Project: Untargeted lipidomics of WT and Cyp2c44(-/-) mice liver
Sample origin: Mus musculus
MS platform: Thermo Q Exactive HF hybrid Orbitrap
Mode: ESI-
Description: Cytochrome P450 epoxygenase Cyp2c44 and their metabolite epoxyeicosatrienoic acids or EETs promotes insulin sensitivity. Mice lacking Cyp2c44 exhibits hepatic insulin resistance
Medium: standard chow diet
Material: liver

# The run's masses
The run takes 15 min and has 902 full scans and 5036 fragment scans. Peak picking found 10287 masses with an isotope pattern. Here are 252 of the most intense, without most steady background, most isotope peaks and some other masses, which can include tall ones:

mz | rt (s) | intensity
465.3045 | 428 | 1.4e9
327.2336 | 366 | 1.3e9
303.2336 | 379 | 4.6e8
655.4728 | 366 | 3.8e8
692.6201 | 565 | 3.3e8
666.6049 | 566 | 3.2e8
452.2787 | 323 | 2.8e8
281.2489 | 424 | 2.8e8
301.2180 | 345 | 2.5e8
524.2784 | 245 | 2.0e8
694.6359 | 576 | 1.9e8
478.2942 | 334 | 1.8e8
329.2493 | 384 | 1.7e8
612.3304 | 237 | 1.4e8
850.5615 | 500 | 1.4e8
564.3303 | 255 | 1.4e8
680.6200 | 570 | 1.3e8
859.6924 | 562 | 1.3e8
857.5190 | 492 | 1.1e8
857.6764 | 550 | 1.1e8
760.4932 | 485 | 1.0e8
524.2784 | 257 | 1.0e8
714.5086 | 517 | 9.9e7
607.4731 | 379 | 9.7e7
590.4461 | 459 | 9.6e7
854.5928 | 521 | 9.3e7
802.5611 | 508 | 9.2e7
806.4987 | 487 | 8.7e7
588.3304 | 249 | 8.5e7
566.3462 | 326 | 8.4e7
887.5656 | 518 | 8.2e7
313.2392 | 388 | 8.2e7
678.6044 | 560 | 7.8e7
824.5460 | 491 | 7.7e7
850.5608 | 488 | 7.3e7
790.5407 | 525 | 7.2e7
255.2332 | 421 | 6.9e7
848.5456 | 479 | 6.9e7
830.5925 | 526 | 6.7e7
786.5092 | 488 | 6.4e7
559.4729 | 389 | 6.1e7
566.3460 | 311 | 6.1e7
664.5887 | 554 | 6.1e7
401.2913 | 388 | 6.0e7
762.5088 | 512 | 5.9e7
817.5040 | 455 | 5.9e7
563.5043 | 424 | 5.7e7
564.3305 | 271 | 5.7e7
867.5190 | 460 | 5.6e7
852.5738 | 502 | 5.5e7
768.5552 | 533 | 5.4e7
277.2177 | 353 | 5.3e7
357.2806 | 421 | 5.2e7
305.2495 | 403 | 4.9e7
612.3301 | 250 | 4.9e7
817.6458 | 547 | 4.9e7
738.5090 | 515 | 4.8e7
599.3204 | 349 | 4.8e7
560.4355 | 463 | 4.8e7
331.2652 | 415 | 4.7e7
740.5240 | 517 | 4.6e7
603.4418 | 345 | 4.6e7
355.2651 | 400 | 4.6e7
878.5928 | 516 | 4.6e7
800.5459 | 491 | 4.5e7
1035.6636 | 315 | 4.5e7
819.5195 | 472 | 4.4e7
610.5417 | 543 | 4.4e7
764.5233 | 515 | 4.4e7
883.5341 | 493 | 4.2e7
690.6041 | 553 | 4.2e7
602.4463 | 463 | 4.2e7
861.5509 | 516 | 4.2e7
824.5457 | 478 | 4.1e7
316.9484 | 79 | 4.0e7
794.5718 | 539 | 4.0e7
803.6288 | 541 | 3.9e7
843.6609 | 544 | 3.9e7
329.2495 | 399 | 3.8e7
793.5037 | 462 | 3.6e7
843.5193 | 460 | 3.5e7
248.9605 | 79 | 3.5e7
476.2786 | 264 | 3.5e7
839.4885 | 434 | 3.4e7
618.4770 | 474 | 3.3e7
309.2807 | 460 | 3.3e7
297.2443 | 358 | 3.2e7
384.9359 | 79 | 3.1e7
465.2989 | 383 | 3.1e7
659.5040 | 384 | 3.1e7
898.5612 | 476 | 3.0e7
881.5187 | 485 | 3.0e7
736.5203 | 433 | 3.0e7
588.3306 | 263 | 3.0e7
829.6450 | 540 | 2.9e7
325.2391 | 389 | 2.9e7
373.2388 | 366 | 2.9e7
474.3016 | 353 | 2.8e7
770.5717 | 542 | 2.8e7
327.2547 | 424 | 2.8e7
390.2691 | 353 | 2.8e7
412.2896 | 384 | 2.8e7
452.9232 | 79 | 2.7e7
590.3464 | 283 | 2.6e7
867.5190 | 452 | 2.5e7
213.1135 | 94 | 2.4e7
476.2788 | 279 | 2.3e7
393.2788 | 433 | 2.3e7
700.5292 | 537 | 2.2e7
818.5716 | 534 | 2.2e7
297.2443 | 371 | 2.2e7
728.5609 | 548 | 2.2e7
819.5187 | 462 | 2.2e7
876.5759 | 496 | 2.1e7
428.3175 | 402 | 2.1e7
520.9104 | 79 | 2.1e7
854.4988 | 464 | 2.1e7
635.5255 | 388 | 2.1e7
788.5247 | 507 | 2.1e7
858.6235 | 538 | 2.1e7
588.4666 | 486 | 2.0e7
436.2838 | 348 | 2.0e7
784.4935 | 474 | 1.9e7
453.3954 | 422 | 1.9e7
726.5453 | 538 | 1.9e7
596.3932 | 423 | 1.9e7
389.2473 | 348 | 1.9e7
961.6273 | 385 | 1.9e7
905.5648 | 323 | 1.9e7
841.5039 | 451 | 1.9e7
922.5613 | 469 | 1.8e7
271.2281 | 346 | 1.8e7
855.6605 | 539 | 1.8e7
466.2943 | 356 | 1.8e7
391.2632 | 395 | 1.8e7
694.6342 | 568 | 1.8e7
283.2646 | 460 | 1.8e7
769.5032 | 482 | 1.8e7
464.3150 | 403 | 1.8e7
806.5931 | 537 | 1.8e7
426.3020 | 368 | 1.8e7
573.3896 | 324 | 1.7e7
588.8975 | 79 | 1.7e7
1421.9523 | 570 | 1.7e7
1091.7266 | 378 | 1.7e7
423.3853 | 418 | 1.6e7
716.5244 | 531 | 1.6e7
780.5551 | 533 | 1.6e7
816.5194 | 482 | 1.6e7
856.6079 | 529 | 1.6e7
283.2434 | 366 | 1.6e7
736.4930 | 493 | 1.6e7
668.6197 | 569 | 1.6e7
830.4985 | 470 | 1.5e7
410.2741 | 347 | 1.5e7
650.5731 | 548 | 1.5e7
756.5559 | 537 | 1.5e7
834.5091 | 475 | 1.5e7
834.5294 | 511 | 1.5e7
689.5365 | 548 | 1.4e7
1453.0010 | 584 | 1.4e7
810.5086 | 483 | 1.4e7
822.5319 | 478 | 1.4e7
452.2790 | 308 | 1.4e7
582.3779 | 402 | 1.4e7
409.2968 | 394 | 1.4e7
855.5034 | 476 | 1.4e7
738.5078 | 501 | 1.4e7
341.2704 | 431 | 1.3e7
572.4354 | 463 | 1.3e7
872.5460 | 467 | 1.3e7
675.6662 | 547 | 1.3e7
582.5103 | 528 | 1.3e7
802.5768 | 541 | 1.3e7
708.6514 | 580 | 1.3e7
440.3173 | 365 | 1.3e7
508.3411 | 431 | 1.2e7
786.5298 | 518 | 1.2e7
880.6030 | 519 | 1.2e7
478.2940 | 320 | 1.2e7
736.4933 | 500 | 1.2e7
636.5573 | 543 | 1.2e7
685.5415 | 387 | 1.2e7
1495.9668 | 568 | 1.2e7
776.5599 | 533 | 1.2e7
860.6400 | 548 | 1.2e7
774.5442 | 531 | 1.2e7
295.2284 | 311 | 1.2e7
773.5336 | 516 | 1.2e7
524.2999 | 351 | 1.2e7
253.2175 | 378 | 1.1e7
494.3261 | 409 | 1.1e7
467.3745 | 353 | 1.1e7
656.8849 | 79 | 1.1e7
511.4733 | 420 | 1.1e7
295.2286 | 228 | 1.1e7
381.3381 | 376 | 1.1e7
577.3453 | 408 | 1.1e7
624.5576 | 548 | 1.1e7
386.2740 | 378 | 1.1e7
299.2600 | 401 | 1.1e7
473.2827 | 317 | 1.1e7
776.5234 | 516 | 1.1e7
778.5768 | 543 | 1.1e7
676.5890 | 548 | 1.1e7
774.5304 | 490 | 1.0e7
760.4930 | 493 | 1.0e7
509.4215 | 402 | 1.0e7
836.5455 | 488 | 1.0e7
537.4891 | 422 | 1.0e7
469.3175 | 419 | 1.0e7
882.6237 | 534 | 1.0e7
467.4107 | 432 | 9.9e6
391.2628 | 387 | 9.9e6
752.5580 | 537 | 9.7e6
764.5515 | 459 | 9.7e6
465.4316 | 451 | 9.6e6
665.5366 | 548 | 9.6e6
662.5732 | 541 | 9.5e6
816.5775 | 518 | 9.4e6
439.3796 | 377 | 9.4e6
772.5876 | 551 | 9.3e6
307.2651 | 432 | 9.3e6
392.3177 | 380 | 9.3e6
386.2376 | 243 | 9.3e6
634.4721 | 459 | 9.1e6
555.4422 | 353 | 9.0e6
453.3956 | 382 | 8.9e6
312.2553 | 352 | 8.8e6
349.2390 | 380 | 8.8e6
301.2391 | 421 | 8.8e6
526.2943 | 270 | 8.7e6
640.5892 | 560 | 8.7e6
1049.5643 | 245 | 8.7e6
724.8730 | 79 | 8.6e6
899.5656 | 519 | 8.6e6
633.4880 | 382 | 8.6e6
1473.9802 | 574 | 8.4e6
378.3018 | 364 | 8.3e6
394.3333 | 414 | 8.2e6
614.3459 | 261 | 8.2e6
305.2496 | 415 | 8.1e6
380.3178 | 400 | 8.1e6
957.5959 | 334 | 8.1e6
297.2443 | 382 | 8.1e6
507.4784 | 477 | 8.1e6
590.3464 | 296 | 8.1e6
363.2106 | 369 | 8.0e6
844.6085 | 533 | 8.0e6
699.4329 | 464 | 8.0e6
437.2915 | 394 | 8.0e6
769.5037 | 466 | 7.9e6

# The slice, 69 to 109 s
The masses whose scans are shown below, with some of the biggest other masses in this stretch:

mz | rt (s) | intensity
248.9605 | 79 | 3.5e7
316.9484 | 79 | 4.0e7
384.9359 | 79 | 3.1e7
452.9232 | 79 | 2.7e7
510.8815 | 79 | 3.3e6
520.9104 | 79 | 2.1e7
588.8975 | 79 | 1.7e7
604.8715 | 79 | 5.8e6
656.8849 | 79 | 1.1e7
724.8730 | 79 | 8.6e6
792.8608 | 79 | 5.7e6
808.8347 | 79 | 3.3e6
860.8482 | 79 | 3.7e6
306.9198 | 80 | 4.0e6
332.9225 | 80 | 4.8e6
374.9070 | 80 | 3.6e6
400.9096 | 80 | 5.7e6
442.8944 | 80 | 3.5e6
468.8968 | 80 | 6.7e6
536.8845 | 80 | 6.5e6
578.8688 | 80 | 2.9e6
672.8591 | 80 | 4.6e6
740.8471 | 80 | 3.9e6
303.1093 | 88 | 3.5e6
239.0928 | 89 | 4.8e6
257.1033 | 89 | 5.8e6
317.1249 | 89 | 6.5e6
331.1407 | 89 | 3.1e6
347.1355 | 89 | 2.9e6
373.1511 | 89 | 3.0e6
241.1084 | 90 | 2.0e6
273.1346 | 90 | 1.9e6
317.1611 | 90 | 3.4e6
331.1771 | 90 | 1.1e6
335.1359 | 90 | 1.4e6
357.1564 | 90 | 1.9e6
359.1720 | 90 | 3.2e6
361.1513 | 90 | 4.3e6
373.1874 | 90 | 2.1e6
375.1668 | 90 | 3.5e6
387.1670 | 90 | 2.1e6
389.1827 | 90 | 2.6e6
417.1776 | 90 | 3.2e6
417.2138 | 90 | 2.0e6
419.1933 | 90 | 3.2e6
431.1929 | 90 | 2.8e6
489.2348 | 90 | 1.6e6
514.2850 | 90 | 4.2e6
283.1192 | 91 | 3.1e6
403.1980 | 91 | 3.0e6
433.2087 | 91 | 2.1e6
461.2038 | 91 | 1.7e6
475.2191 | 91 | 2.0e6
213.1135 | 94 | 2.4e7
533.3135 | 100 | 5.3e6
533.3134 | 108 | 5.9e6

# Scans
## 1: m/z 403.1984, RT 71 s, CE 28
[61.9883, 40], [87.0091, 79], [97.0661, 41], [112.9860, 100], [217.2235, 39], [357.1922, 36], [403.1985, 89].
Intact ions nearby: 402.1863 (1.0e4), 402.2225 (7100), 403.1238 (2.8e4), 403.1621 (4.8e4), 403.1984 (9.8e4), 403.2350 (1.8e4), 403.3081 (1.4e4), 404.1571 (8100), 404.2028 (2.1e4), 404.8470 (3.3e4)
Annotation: Tentative composition C19H31O9-. This scan alone may not settle the call. The spectrum may be mixed.

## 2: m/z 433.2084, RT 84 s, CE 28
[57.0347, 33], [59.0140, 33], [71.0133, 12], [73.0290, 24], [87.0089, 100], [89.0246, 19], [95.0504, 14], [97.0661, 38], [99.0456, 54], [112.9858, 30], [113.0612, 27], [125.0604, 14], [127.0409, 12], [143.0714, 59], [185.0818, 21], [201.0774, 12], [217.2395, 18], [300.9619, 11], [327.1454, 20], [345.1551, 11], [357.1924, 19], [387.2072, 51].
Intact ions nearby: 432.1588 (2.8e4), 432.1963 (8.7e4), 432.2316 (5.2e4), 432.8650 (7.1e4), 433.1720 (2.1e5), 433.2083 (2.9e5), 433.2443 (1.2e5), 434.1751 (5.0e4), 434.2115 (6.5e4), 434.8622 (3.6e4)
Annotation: Ion formula C20H33O10-; adduct and structure open.
Peak formulas, by exact mass: m/z 357.1924 C18H29O7- loss of C2H4O3; m/z 345.1551 C16H25O8- loss of C4H8O2; m/z 327.1454 C16H23O7-; m/z 201.0774 C9H13O5-; m/z 185.0818 C9H13O4-; m/z 143.0714 C7H11O3-; m/z 127.0409 C6H7O3-; m/z 125.0604 C7H9O2-; m/z 113.0612 C6H9O2-; m/z 99.0456 C5H7O2-; m/z 97.0661 C6H9O-; m/z 95.0504 C6H7O-; m/z 89.0246 C3H5O3-; m/z 87.0089 C3H3O3-; m/z 73.0290 C3H5O2-; m/z 71.0133 C3H3O2-; m/z 59.0140 C2H3O2-; m/z 57.0347 C3H5O-

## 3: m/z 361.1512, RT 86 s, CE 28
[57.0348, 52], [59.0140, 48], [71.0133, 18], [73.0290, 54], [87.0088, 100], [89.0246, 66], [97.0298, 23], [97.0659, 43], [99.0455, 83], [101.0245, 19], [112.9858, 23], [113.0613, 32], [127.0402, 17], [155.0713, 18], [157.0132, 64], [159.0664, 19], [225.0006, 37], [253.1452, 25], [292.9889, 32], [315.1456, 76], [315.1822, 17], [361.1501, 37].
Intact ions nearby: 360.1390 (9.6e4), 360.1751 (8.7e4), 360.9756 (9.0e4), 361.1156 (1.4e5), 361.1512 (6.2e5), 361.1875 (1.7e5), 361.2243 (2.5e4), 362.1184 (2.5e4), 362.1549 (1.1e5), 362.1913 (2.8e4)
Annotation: Tentative composition C16H25O9-.
Peak formulas, by exact mass: m/z 361.1501 C16H25O9- (precursor); m/z 315.1456 C15H23O7- loss of CH2O2; m/z 253.1452 C14H21O4-; m/z 159.0664 C7H11O4-; m/z 155.0713 C8H11O3-; m/z 127.0402 C6H7O3-; m/z 113.0613 C6H9O2-; m/z 101.0245 C4H5O3-; m/z 99.0455 C5H7O2-; m/z 97.0659 C6H9O-; m/z 97.0298 C5H5O2-; m/z 89.0246 C3H5O3-; m/z 87.0088 C3H3O3-; m/z 73.0290 C3H5O2-; m/z 71.0133 C3H3O2-; m/z 59.0140 C2H3O2-; m/z 57.0348 C3H5O-

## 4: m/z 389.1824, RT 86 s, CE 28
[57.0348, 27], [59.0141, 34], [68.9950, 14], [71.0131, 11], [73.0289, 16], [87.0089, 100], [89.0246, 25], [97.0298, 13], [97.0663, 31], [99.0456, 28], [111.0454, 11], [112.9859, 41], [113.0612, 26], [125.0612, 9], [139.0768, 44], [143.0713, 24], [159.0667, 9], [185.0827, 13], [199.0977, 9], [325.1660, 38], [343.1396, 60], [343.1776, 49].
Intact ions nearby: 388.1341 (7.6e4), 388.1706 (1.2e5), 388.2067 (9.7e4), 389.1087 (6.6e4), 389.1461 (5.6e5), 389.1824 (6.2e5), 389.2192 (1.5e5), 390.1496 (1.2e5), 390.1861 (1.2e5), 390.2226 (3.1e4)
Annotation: Ion formula C18H29O9-; adduct and structure open.
Peak formulas, by exact mass: m/z 343.1776 C17H27O7- loss of CH2O2; m/z 343.1396 C16H23O8- loss of C2H6O; m/z 325.1660 C17H25O6- loss of CH2O2 + H2O; m/z 199.0977 C10H15O4-; m/z 185.0827 C9H13O4-; m/z 159.0667 C7H11O4-; m/z 143.0713 C7H11O3-; m/z 139.0768 C8H11O2-; m/z 125.0612 C7H9O2-; m/z 113.0612 C6H9O2-; m/z 111.0454 C6H7O2-; m/z 99.0456 C5H7O2-; m/z 97.0663 C6H9O-; m/z 97.0298 C5H5O2-; m/z 89.0246 C3H5O3-; m/z 87.0089 C3H3O3-; m/z 73.0289 C3H5O2-; m/z 71.0131 C3H3O2-; m/z 59.0141 C2H3O2-; m/z 57.0348 C3H5O-

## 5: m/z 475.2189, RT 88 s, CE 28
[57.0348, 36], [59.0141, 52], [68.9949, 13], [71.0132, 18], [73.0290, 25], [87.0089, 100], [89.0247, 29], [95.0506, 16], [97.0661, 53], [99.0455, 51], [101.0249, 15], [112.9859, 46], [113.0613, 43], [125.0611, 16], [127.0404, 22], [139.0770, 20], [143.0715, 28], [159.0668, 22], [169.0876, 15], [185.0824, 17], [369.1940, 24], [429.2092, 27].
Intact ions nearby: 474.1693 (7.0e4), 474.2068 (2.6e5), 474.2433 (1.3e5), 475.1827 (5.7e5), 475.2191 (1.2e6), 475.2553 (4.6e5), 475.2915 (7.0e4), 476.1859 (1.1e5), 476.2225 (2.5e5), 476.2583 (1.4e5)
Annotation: Ion formula C22H35O11-; adduct and structure open.
Peak formulas, by exact mass: m/z 369.1940 C19H29O7-; m/z 185.0824 C9H13O4-; m/z 169.0876 C9H13O3-; m/z 159.0668 C7H11O4-; m/z 143.0715 C7H11O3-; m/z 139.0770 C8H11O2-; m/z 127.0404 C6H7O3-; m/z 125.0611 C7H9O2-; m/z 113.0613 C6H9O2-; m/z 101.0249 C4H5O3-; m/z 99.0455 C5H7O2-; m/z 97.0661 C6H9O-; m/z 95.0506 C6H7O-; m/z 89.0247 C3H5O3-; m/z 87.0089 C3H3O3-; m/z 73.0290 C3H5O2-; m/z 71.0132 C3H3O2-; m/z 59.0141 C2H3O2-; m/z 57.0348 C3H5O-

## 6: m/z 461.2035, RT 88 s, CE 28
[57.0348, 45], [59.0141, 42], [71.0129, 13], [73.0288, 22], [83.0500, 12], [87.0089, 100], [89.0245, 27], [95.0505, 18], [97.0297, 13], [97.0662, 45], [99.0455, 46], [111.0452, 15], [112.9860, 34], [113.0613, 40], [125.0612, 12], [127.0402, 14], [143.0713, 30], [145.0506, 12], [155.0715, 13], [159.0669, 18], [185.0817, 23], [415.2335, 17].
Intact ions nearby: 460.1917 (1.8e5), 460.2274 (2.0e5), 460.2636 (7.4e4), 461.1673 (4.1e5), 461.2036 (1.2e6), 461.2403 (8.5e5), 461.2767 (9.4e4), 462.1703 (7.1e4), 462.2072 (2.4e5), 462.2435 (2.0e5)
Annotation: Ion formula C21H33O11-; adduct and structure open.
Peak formulas, by exact mass: m/z 185.0817 C9H13O4-; m/z 159.0669 C7H11O4-; m/z 155.0715 C8H11O3-; m/z 145.0506 C6H9O4-; m/z 143.0713 C7H11O3-; m/z 127.0402 C6H7O3-; m/z 125.0612 C7H9O2-; m/z 113.0613 C6H9O2-; m/z 111.0452 C6H7O2-; m/z 99.0455 C5H7O2-; m/z 97.0662 C6H9O-; m/z 97.0297 C5H5O2-; m/z 95.0505 C6H7O-; m/z 89.0245 C3H5O3-; m/z 87.0089 C3H3O3-; m/z 83.0500 C5H7O-; m/z 73.0288 C3H5O2-; m/z 59.0141 C2H3O2-; m/z 57.0348 C3H5O-

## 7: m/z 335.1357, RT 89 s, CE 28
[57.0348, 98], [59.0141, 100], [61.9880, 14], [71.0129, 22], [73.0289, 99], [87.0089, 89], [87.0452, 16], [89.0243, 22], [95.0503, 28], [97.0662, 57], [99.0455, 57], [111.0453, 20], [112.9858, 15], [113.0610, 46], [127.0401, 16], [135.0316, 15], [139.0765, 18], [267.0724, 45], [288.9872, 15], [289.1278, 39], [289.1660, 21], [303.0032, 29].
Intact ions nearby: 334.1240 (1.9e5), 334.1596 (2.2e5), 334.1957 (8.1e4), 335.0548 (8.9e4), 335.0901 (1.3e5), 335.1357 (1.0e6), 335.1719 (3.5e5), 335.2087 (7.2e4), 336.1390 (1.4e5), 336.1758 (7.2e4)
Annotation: Ion formula C14H23O9-; adduct and structure open. This ion alone may not settle the call.
Peak formulas, by exact mass: m/z 267.0724 C9H15O9- loss of C5H8; m/z 139.0765 C8H11O2-; m/z 127.0401 C6H7O3-; m/z 113.0610 C6H9O2-; m/z 111.0453 C6H7O2-; m/z 99.0455 C5H7O2-; m/z 97.0662 C6H9O-; m/z 95.0503 C6H7O-; m/z 89.0243 C3H5O3-; m/z 87.0452 C4H7O2-; m/z 87.0089 C3H3O3-; m/z 73.0289 C3H5O2-; m/z 59.0141 C2H3O2-; m/z 57.0348 C3H5O-

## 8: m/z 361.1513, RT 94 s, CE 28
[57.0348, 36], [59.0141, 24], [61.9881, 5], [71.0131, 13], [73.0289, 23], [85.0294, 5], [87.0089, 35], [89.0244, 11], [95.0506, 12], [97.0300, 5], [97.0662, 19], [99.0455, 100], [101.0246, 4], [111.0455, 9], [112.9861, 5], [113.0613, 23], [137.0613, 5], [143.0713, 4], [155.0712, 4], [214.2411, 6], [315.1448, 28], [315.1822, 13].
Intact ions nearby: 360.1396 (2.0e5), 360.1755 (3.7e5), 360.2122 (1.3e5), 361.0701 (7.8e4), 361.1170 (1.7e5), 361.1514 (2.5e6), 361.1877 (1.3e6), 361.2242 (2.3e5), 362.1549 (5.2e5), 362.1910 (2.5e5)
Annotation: Tentative composition C16H25O9-.
Peak formulas, by exact mass: m/z 315.1448 C15H23O7- loss of CH2O2; m/z 155.0712 C8H11O3-; m/z 137.0613 C8H9O2-; m/z 113.0613 C6H9O2-; m/z 111.0455 C6H7O2-; m/z 101.0246 C4H5O3-; m/z 99.0455 C5H7O2-; m/z 97.0662 C6H9O-; m/z 97.0300 C5H5O2-; m/z 95.0506 C6H7O-; m/z 89.0244 C3H5O3-; m/z 87.0089 C3H3O3-; m/z 85.0294 C4H5O2-; m/z 73.0289 C3H5O2-; m/z 71.0131 C3H3O2-; m/z 59.0141 C2H3O2-; m/z 57.0348 C3H5O-

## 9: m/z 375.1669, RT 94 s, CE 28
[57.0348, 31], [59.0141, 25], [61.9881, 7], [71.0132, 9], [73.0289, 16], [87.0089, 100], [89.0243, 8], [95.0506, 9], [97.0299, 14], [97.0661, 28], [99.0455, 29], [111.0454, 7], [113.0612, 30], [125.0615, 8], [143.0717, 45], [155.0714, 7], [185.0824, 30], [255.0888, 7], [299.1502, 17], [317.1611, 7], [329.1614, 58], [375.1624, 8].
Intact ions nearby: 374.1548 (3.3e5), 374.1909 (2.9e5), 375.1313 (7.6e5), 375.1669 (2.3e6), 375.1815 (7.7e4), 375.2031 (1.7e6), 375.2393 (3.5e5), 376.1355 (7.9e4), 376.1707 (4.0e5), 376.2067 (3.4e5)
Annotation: Tentative composition C17H27O9-. The spectrum may be mixed.
Peak formulas, by exact mass: m/z 375.1624 C17H27O9- (precursor); m/z 329.1614 C16H25O7- loss of CH2O2; m/z 317.1611 C15H25O7- loss of C2H2O2; m/z 299.1502 C15H23O6- loss of C2H4O3; m/z 255.0888 C12H15O6-; m/z 185.0824 C9H13O4-; m/z 155.0714 C8H11O3-; m/z 143.0717 C7H11O3-; m/z 125.0615 C7H9O2-; m/z 113.0612 C6H9O2-; m/z 111.0454 C6H7O2-; m/z 99.0455 C5H7O2-; m/z 97.0661 C6H9O-; m/z 97.0299 C5H5O2-; m/z 95.0506 C6H7O-; m/z 89.0243 C3H5O3-; m/z 87.0089 C3H3O3-; m/z 73.0289 C3H5O2-; m/z 71.0132 C3H3O2-; m/z 59.0141 C2H3O2-; m/z 57.0348 C3H5O-

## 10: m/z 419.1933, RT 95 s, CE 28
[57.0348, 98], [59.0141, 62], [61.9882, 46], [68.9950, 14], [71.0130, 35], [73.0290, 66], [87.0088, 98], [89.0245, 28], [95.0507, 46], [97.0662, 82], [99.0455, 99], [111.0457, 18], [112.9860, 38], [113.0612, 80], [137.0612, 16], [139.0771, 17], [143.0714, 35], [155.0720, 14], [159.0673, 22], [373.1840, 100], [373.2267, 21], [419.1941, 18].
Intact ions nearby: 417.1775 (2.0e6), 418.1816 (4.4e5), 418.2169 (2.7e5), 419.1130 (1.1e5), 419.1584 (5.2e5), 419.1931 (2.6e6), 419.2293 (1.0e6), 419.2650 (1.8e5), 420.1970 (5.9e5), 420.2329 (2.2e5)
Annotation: Comes out with scan 2, and together they fit one molecule, C18H30O8, as [M+CH3COO]- there and [M+HCOO]- here. That would make the ion C19H31O10-.
Peak formulas, by exact mass: m/z 419.1941 C19H31O10- (precursor); m/z 159.0673 C7H11O4-; m/z 155.0720 C8H11O3-; m/z 143.0714 C7H11O3-; m/z 139.0771 C8H11O2-; m/z 137.0612 C8H9O2-; m/z 113.0612 C6H9O2-; m/z 111.0457 C6H7O2-; m/z 99.0455 C5H7O2-; m/z 97.0662 C6H9O-; m/z 95.0507 C6H7O-; m/z 89.0245 C3H5O3-; m/z 87.0088 C3H3O3-; m/z 73.0290 C3H5O2-; m/z 71.0130 C3H3O2-; m/z 59.0141 C2H3O2-; m/z 57.0348 C3H5O-

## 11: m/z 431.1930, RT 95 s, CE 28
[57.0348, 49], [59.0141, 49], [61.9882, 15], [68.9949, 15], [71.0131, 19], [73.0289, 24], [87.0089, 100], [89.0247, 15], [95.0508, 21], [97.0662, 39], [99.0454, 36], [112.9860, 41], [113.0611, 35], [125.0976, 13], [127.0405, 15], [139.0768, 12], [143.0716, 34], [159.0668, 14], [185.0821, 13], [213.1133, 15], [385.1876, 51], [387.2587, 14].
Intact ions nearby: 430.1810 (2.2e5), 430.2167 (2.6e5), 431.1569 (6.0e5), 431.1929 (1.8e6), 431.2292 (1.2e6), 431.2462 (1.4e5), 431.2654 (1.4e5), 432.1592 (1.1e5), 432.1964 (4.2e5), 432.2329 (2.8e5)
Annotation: Ion formula C20H31O10-; adduct and structure open.
Peak formulas, by exact mass: m/z 385.1876 C19H29O8- loss of CH2O2; m/z 213.1133 C11H17O4-; m/z 185.0821 C9H13O4-; m/z 159.0668 C7H11O4-; m/z 143.0716 C7H11O3-; m/z 139.0768 C8H11O2-; m/z 127.0405 C6H7O3-; m/z 125.0976 C8H13O-; m/z 113.0611 C6H9O2-; m/z 99.0454 C5H7O2-; m/z 97.0662 C6H9O-; m/z 95.0508 C6H7O-; m/z 89.0247 C3H5O3-; m/z 87.0089 C3H3O3-; m/z 73.0289 C3H5O2-; m/z 71.0131 C3H3O2-; m/z 59.0141 C2H3O2-; m/z 57.0348 C3H5O-

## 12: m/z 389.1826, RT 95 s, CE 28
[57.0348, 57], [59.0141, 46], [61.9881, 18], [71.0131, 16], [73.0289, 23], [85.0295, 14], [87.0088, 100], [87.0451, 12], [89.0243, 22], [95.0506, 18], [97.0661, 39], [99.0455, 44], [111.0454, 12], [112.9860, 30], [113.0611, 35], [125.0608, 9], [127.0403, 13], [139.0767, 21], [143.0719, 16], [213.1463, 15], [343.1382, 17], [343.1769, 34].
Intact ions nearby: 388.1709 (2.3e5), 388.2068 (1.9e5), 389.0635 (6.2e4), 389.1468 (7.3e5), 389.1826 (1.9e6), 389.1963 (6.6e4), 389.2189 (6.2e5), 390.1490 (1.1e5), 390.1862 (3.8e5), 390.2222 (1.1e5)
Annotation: Ion formula C18H29O9-; adduct and structure open.
Peak formulas, by exact mass: m/z 343.1769 C17H27O7- loss of CH2O2; m/z 143.0719 C7H11O3-; m/z 139.0767 C8H11O2-; m/z 127.0403 C6H7O3-; m/z 125.0608 C7H9O2-; m/z 113.0611 C6H9O2-; m/z 111.0454 C6H7O2-; m/z 99.0455 C5H7O2-; m/z 97.0661 C6H9O-; m/z 95.0506 C6H7O-; m/z 89.0243 C3H5O3-; m/z 87.0451 C4H7O2-; m/z 87.0088 C3H3O3-; m/z 85.0295 C4H5O2-; m/z 73.0289 C3H5O2-; m/z 71.0131 C3H3O2-; m/z 59.0141 C2H3O2-; m/z 57.0348 C3H5O-

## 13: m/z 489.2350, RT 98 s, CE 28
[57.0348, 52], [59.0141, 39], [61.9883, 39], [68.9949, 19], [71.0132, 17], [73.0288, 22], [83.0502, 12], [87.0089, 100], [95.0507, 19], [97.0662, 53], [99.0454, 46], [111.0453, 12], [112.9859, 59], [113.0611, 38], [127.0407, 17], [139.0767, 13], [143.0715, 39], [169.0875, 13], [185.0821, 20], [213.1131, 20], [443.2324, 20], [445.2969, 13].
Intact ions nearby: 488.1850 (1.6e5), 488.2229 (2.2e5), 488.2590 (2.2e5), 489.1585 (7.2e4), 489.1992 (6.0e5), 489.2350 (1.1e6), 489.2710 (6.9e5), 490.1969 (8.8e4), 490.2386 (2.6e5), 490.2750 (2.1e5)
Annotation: Ion formula C23H37O11-; adduct and structure open.
Peak formulas, by exact mass: m/z 213.1131 C11H17O4-; m/z 185.0821 C9H13O4-; m/z 169.0875 C9H13O3-; m/z 143.0715 C7H11O3-; m/z 139.0767 C8H11O2-; m/z 127.0407 C6H7O3-; m/z 113.0611 C6H9O2-; m/z 111.0453 C6H7O2-; m/z 99.0454 C5H7O2-; m/z 97.0662 C6H9O-; m/z 95.0507 C6H7O-; m/z 87.0089 C3H3O3-; m/z 83.0502 C5H7O-; m/z 73.0288 C3H5O2-; m/z 71.0132 C3H3O2-; m/z 59.0141 C2H3O2-; m/z 57.0348 C3H5O-

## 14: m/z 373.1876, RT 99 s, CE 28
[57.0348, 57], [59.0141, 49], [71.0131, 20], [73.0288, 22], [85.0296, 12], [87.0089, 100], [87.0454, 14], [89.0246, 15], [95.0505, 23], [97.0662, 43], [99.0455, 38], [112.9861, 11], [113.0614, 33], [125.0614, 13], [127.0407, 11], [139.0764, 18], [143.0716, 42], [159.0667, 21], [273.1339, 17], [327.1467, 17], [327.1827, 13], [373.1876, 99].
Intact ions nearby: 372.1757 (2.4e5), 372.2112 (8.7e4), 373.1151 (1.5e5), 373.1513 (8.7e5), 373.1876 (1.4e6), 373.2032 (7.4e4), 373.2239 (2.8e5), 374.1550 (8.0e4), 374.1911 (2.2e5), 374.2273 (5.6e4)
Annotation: This mass peaks at the same time as that of scan 2, and together they fit one molecule, C18H30O8, as [M+CH3COO]- there and [M-H]- here. The ion is then C18H29O8-.
Peak formulas, by exact mass: m/z 373.1876 C18H29O8- (precursor); m/z 327.1827 C17H27O6- loss of CH2O2; m/z 327.1467 C16H23O7- loss of C2H6O; m/z 273.1339 C13H21O6-; m/z 159.0667 C7H11O4-; m/z 143.0716 C7H11O3-; m/z 139.0764 C8H11O2-; m/z 127.0407 C6H7O3-; m/z 125.0614 C7H9O2-; m/z 113.0614 C6H9O2-; m/z 99.0455 C5H7O2-; m/z 97.0662 C6H9O-; m/z 95.0505 C6H7O-; m/z 89.0246 C3H5O3-; m/z 87.0454 C4H7O2-; m/z 87.0089 C3H3O3-; m/z 85.0296 C4H5O2-; m/z 73.0288 C3H5O2-; m/z 71.0131 C3H3O2-; m/z 59.0141 C2H3O2-; m/z 57.0348 C3H5O-

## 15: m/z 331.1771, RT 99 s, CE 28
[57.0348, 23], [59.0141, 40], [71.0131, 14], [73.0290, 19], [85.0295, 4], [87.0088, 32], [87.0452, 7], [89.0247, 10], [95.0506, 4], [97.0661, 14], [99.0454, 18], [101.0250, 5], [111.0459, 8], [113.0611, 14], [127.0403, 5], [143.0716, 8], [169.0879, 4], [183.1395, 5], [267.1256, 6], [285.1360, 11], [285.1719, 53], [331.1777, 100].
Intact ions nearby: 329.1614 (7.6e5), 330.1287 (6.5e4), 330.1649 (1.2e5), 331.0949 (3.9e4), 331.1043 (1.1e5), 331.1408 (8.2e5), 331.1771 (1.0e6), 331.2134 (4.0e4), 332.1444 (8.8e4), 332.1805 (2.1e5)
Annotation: Tentative composition C16H27O7-. The spectrum may be mixed.
Peak formulas, by exact mass: m/z 331.1777 C16H27O7- (precursor); m/z 285.1719 C15H25O5- loss of CH2O2; m/z 285.1360 C14H21O6- loss of C2H6O; m/z 183.1395 C11H19O2-; m/z 169.0879 C9H13O3-; m/z 143.0716 C7H11O3-; m/z 127.0403 C6H7O3-; m/z 113.0611 C6H9O2-; m/z 111.0459 C6H7O2-; m/z 101.0250 C4H5O3-; m/z 99.0454 C5H7O2-; m/z 97.0661 C6H9O-; m/z 95.0506 C6H7O-; m/z 89.0247 C3H5O3-; m/z 87.0452 C4H7O2-; m/z 87.0088 C3H3O3-; m/z 85.0295 C4H5O2-; m/z 73.0290 C3H5O2-; m/z 71.0131 C3H3O2-; m/z 59.0141 C2H3O2-; m/z 57.0348 C3H5O-

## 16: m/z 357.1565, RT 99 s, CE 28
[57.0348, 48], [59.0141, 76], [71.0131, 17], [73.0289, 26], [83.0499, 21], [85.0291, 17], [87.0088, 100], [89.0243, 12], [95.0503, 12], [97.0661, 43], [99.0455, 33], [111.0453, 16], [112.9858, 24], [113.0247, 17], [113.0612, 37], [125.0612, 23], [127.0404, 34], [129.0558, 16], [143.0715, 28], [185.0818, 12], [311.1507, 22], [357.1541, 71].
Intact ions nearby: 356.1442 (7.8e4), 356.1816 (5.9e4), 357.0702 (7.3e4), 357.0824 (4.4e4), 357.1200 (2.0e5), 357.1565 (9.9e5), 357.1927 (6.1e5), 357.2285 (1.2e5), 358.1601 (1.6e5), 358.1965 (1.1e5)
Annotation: Tentative composition C17H25O8-. This ion alone may not settle the call. The spectrum may be mixed.
Peak formulas, by exact mass: m/z 357.1541 C17H25O8- (precursor); m/z 311.1507 C16H23O6- loss of CH2O2; m/z 185.0818 C9H13O4-; m/z 143.0715 C7H11O3-; m/z 129.0558 C6H9O3-; m/z 127.0404 C6H7O3-; m/z 125.0612 C7H9O2-; m/z 113.0612 C6H9O2-; m/z 113.0247 C5H5O3-; m/z 111.0453 C6H7O2-; m/z 99.0455 C5H7O2-; m/z 97.0661 C6H9O-; m/z 95.0503 C6H7O-; m/z 89.0243 C3H5O3-; m/z 87.0088 C3H3O3-; m/z 85.0291 C4H5O2-; m/z 83.0499 C5H7O-; m/z 73.0289 C3H5O2-; m/z 71.0131 C3H3O2-; m/z 59.0141 C2H3O2-; m/z 57.0348 C3H5O-

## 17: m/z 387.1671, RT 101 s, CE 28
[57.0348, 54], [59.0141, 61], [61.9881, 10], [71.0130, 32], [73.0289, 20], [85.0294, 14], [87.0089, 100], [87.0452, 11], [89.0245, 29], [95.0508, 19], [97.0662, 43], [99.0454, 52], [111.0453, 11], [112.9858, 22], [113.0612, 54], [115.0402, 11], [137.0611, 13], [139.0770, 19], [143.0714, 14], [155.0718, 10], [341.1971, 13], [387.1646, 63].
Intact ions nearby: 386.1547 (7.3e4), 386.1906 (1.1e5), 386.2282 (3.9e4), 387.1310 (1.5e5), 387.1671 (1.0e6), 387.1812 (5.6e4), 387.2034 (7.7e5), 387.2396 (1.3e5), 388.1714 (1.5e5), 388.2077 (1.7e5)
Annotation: By mass alone: 155.0718 C8H11O3-, 143.0714 C7H11O3-, 139.0770 C8H11O2-, 115.0402 C5H7O3-, 113.0612 C6H9O2-, 111.0453 C6H7O2-, 99.0454 C5H7O2-, 97.0662 C6H9O-, 95.0508 C6H7O-, 89.0245 C3H5O3-, 87.0452 C4H7O2-, 87.0089 C3H3O3-, 85.0294 C4H5O2-, 59.0141 C2H3O2-, 57.0348 C3H5O-. Tentative formulas, best first: C19H23N4O5- 0.19. The spectrum may be mixed.

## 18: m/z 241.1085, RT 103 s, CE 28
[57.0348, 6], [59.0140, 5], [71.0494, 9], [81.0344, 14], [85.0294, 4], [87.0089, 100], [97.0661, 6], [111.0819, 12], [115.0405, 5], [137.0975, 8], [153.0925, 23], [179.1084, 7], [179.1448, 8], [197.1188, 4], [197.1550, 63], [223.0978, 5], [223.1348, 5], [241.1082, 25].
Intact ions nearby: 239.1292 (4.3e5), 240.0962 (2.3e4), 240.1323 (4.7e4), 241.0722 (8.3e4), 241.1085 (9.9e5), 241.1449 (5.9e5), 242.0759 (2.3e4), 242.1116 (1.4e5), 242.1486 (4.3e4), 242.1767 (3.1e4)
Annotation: Ion formula C12H17O5-; adduct and structure open.
Peak formulas, by exact mass: m/z 241.1082 C12H17O5- (precursor); m/z 223.0978 C12H15O4- loss of H2O; m/z 197.1188 C11H17O3- loss of CO2; m/z 179.1084 C11H15O2- loss of CH2O3; m/z 153.0925 C9H13O2- loss of C3H4O3; m/z 137.0975 C9H13O-; m/z 115.0405 C5H7O3-; m/z 111.0819 C7H11O-; m/z 97.0661 C6H9O-; m/z 87.0089 C3H3O3-; m/z 81.0344 C5H5O-; m/z 71.0494 C4H7O-; m/z 59.0140 C2H3O2-; m/z 57.0348 C3H5O-

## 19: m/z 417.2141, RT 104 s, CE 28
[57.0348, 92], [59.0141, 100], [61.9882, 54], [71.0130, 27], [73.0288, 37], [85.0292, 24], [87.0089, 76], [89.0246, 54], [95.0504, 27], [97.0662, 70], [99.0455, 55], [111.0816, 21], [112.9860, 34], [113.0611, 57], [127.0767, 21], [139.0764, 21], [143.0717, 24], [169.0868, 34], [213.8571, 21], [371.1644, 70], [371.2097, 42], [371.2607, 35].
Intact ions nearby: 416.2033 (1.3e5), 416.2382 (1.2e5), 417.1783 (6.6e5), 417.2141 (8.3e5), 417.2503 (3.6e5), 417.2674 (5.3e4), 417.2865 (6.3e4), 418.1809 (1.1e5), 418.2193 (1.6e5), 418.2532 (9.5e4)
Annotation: Tentative composition C20H33O9-. The spectrum may be mixed.
Peak formulas, by exact mass: m/z 371.2097 C19H31O7- loss of CH2O2; m/z 169.0868 C9H13O3-; m/z 143.0717 C7H11O3-; m/z 139.0764 C8H11O2-; m/z 127.0767 C7H11O2-; m/z 113.0611 C6H9O2-; m/z 111.0816 C7H11O-; m/z 99.0455 C5H7O2-; m/z 97.0662 C6H9O-; m/z 95.0504 C6H7O-; m/z 89.0246 C3H5O3-; m/z 87.0089 C3H3O3-; m/z 85.0292 C4H5O2-; m/z 73.0288 C3H5O2-; m/z 71.0130 C3H3O2-; m/z 59.0141 C2H3O2-; m/z 57.0348 C3H5O-

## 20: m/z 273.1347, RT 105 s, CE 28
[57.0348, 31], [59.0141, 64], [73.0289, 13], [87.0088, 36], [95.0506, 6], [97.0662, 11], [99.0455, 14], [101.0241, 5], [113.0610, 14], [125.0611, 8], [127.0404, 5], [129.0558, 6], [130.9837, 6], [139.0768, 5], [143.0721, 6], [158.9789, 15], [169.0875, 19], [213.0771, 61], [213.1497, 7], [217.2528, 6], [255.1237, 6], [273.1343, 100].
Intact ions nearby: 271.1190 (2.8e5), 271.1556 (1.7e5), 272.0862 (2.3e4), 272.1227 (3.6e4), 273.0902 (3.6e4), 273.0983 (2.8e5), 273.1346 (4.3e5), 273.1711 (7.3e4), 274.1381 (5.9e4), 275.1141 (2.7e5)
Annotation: Ion formula C13H21O6-; adduct and structure open.
Peak formulas, by exact mass: m/z 273.1343 C13H21O6- (precursor); m/z 255.1237 C13H19O5- loss of H2O; m/z 213.0771 C10H13O5- loss of C3H8O; m/z 169.0875 C9H13O3-; m/z 143.0721 C7H11O3-; m/z 139.0768 C8H11O2-; m/z 129.0558 C6H9O3-; m/z 127.0404 C6H7O3-; m/z 125.0611 C7H9O2-; m/z 113.0610 C6H9O2-; m/z 101.0241 C4H5O3-; m/z 99.0455 C5H7O2-; m/z 97.0662 C6H9O-; m/z 95.0506 C6H7O-; m/z 87.0088 C3H3O3-; m/z 73.0289 C3H5O2-; m/z 59.0141 C2H3O2-; m/z 57.0348 C3H5O-

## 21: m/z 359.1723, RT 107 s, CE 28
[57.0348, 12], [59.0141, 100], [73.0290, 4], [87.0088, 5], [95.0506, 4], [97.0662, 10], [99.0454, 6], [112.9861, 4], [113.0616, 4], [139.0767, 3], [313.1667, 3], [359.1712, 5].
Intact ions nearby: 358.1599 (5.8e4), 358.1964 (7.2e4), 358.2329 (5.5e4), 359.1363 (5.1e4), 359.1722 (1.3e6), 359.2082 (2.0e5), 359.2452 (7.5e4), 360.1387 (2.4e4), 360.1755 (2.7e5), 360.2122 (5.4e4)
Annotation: Ion formula C17H27O8-; adduct and structure open.
Peak formulas, by exact mass: m/z 359.1712 C17H27O8- (precursor); m/z 113.0616 C6H9O2-; m/z 99.0454 C5H7O2-; m/z 97.0662 C6H9O-; m/z 87.0088 C3H3O3-; m/z 73.0290 C3H5O2-; m/z 59.0141 C2H3O2-; m/z 57.0348 C3H5O-

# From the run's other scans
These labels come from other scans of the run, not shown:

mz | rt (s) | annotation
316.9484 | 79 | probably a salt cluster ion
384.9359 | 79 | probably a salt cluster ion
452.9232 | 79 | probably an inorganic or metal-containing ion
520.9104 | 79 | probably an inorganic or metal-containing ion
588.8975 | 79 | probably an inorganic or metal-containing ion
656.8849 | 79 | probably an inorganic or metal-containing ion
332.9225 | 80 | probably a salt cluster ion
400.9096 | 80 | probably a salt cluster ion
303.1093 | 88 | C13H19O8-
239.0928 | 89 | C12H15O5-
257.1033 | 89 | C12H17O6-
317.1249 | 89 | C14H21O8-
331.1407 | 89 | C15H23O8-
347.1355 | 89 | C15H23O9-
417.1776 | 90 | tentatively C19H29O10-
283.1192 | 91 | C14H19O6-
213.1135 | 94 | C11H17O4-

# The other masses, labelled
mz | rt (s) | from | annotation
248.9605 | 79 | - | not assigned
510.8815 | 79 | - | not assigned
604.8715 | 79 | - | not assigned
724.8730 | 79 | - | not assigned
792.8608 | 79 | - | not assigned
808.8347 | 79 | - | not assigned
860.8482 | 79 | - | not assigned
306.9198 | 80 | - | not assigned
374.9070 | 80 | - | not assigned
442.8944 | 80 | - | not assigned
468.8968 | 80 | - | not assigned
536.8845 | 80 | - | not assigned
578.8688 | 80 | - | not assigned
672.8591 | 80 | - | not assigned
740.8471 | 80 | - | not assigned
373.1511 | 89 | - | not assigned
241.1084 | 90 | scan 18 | C12H17O5-
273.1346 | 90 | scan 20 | C13H21O6-
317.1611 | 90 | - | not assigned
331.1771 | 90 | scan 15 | tentatively C16H27O7- (the spectrum may be mixed)
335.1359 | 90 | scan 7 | probably C14H23O9-
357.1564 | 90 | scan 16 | tentatively C17H25O8- (the spectrum may be mixed)
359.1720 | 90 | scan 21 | C17H27O8-
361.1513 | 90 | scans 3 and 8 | tentatively C16H25O9-
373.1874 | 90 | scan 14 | C18H29O8-
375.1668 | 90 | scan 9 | tentatively C17H27O9- (the spectrum may be mixed)
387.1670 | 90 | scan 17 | not assigned
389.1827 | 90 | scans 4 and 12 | C18H29O9-
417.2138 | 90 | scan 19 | tentatively C20H33O9- (the spectrum may be mixed)
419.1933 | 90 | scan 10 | tentatively C19H31O10-
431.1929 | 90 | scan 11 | C20H31O10-
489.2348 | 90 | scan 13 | C23H37O11-
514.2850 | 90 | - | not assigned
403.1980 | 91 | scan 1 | tentatively C19H31O9- (the spectrum may be mixed)
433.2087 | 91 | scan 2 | C20H33O10-
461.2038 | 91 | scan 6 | C21H33O11-
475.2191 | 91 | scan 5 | C22H35O11-
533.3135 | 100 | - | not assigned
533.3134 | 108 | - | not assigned